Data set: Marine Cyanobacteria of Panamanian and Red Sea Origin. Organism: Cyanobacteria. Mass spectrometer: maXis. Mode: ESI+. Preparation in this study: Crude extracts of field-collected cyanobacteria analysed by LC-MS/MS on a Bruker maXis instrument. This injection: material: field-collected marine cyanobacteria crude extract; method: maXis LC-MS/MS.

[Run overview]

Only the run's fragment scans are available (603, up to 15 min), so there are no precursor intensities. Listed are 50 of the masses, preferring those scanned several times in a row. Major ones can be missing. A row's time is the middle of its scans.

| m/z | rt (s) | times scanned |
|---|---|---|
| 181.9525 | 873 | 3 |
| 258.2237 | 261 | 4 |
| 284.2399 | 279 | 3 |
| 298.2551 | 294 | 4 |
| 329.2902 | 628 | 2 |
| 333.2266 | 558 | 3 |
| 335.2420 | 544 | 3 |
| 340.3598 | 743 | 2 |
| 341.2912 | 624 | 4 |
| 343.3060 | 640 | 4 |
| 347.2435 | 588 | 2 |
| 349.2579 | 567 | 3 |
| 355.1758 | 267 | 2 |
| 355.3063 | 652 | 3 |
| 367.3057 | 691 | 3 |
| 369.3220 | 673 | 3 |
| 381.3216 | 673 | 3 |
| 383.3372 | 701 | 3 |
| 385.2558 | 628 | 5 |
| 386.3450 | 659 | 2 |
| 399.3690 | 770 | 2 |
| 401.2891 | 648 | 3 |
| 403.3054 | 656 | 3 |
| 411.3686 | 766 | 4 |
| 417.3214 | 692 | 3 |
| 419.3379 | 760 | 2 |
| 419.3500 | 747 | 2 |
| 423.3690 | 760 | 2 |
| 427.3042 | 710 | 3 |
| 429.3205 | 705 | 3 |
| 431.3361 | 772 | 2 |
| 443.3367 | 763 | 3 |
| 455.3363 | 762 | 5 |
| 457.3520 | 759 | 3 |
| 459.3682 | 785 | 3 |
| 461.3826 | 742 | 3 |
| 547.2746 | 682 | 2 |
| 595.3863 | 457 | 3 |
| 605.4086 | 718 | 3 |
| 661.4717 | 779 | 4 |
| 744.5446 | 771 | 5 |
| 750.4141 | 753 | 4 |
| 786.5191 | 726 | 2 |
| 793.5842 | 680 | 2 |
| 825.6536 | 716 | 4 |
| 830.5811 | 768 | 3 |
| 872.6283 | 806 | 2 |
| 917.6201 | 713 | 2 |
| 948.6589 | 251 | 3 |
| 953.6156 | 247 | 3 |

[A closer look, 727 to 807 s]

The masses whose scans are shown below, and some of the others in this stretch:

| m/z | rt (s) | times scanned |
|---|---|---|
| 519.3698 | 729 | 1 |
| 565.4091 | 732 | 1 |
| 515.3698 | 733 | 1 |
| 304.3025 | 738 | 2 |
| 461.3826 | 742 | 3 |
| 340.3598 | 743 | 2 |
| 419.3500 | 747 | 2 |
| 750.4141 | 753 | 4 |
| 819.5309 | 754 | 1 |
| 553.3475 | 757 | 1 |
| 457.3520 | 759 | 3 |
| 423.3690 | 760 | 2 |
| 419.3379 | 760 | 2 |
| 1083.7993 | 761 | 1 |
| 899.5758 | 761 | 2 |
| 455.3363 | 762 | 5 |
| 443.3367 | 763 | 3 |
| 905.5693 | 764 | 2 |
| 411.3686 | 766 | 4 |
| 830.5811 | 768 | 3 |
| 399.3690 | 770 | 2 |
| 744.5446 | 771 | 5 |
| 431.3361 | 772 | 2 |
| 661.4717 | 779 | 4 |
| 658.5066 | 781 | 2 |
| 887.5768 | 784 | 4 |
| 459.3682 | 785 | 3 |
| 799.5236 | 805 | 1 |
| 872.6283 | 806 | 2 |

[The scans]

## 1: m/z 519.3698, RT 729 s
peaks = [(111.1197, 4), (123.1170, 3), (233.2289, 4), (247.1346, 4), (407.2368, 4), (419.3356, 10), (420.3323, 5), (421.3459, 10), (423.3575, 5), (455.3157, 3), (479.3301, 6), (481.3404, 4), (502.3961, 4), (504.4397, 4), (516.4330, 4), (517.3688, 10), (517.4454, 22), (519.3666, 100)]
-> Ion formula probably C29H52NaO6+. A better scan would help confirm this. Estimated probability 0.74.
Annotated peaks: 123.1170 C9H15+; 233.2289 C17H29+; 247.1346 C15H19O3+; 407.2368 C21H36NaO6+; 419.3356 C23H47O6+; 423.3575 C28H48NaO+ (loss of CH4O5); 479.3301 C26H48NaO6+ (loss of C3H4); 519.3666 C29H52NaO6+ (precursor)

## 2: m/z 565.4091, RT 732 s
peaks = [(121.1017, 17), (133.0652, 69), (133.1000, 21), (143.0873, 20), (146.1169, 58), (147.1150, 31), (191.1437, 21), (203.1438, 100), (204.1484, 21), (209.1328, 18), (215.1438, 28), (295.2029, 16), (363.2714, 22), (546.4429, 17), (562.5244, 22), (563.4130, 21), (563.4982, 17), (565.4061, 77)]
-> Ion formula probably C33H57O7+. This spectrum alone may not be enough to confirm it. Estimated probability 0.61.
Annotated peaks: 121.1017 C9H13+; 133.0652 C9H9O+; 133.1000 C10H13+; 143.0873 C11H11+; 147.1150 C11H15+; 191.1437 C13H19O+; 203.1438 C14H19O+; 209.1328 C16H17+; 215.1438 C15H19O+; 295.2029 C21H27O+; 363.2714 C19H39O6+; 565.4061 C33H57O7+ (precursor)

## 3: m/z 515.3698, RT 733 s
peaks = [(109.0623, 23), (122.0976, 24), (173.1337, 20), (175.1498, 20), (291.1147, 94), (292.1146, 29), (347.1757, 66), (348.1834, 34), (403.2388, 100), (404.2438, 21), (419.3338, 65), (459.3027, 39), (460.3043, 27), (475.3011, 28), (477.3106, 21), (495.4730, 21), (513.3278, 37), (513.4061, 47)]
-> [M+H]+ of C32H51O3P; best candidate, uncertain: Irgafos 38, CCOP(Oc1c(C)cc(C(C)(C)C)cc1C(C)(C)C)Oc1c(C)cc(C(C)(C)C)cc1C(C)(C)C.

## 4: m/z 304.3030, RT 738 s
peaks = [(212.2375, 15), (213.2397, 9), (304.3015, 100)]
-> The ion is C21H38N+. A better scan would help confirm this. Estimated probability 0.93.
Annotated peaks: 212.2375 C14H30N+ (loss of C7H8); 304.3015 C21H38N+ (precursor)

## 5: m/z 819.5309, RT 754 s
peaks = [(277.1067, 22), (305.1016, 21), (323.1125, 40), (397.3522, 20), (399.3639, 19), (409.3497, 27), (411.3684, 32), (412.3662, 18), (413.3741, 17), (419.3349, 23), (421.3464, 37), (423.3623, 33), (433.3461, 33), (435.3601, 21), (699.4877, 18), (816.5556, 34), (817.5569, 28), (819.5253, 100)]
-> Ion formula probably C44H76NaO12+. A better scan would help confirm this. Estimated probability 0.71.
Annotated peaks: 409.3497 C29H45O+; 819.5253 C44H76NaO12+ (precursor)

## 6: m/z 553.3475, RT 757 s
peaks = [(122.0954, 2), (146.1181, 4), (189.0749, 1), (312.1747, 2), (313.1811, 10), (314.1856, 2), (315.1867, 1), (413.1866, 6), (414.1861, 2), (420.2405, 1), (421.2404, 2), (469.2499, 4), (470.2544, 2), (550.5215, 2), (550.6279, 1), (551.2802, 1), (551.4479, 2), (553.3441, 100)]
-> The ion is C32H51NaO4P+. Another ion of the same compound would help confirm this.

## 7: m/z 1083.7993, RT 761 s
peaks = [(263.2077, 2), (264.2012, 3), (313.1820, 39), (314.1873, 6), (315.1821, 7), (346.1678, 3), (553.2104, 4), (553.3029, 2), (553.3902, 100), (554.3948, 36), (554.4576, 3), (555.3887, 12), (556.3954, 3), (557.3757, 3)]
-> The ion is C60H116NaO10S2+. Another ion of the same compound would help confirm this. Some main peaks are unassigned, so the spectrum may be mixed.

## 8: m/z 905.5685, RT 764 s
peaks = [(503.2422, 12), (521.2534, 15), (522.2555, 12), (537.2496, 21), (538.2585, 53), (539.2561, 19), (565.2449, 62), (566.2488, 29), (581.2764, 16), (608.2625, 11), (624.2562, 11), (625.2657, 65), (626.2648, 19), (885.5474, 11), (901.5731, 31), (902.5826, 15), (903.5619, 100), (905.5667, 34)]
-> Ion formula probably C55H75N4O7+. What was isolated is the M+2 isotope of that ion. Estimated probability 0.64.

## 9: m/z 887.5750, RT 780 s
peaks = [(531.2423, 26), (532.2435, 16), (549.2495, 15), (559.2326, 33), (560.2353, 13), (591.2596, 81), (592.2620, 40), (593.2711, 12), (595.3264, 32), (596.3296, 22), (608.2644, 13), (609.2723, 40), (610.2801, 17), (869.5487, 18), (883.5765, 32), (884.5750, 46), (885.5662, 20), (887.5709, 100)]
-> Ion formula probably C55H75N4O6+. Estimated probability 0.58.
Candidates for C55H74N4O6 [M+H]+, with the chance of each: Bacteriochlorophyll B, CC=C1c2cc3[nH]c4c(c3C)C(=O)C(C(=O)OC)c4c3nc(cc4[nH]c(cc(n2)C1C)c(C(C)=O)c4C)C(C)C3CCC(=O)OCC=C(C)CCCC(C)CCCC(C)CCCC(C)C 0.32; something else 0.68
Annotated peaks: 531.2423 C33H31N4O3+; 549.2495 C33H33N4O4+; 559.2326 C34H31N4O4+; 591.2596 C35H35N4O5+; 596.3296 C40H42N3O2+; 609.2723 C35H37N4O6+; 869.5487 C55H73N4O5+ (loss of H2O)

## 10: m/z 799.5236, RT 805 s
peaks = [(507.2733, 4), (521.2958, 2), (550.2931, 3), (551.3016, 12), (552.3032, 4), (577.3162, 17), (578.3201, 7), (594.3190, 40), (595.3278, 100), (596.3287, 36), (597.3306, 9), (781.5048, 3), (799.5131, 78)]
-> Ion formula probably C51H67N4O4+. Estimated probability 0.66. Class: Tetrapyrroles and derivatives.
Candidates for C51H66N4O4 [M+H]+, with the chance of each: CCCC1=C(C)C2=NC1=CC1=C(CC)C3=C(O)CC(=C4NC(=C(C)C5=NC(=C2)C(C(C)O)=C5C)C(C)C4CCC(=O)OCC=C(C)CCC=C(C)CCC=C(C)C)C3=N1 0.33; CCC1=C2C=C3N=C(C=C4N=C(C=C5NC(=C6CC(O)=C1C6=N2)C(CCC(=O)OCC=C(C)CCC=C(C)CCC=C(C)C)C5C)C(C)=C4C(C)O)C(C)=C3CC(C)C 0.17; CC(C)=CCCC(C)=CCCC(C)=CCOC(=O)CCC1C2=C3CC(O)=C4C3=NC(=C4C)C=C3N=C(C=C4N=C(C(C)=C4C(C)O)C(C)=C(N2)C1C)C(C)=C3CC(C)C 0.10; something else 0.40
Annotated peaks: 577.3162 C36H41N4O3+; 799.5131 C51H67N4O4+ (precursor)

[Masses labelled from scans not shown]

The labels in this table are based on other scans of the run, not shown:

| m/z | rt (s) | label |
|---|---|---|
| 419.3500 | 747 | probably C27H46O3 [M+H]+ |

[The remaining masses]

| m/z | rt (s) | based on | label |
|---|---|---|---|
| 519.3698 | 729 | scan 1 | tentatively C29H52NaO6+ |
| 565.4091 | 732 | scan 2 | tentatively C33H57O7+ |
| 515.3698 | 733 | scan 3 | tentatively Irgafos 38, C32H51O3P [M+H]+, usually a lab contaminant |
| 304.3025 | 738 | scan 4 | probably C21H38N+ |
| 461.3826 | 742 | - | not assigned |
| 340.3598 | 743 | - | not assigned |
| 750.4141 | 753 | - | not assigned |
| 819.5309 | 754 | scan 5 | tentatively C44H76NaO12+ |
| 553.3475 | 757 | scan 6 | probably C32H51NaO4P+ |
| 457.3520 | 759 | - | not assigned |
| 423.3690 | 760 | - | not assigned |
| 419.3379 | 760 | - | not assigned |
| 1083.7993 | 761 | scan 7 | probably C60H116NaO10S2+ (the spectrum may be mixed) |
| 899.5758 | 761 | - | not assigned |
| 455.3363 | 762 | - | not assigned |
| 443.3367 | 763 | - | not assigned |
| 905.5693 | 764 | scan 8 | perhaps an isotope peak of C55H75N4O7+ |
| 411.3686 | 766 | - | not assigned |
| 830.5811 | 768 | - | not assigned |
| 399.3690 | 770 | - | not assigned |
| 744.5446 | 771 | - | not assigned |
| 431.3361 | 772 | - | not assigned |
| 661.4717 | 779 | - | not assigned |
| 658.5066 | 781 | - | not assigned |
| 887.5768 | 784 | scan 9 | tentatively C55H75N4O6+ |
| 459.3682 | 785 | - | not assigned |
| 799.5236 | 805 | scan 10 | tentatively C51H67N4O4+ |
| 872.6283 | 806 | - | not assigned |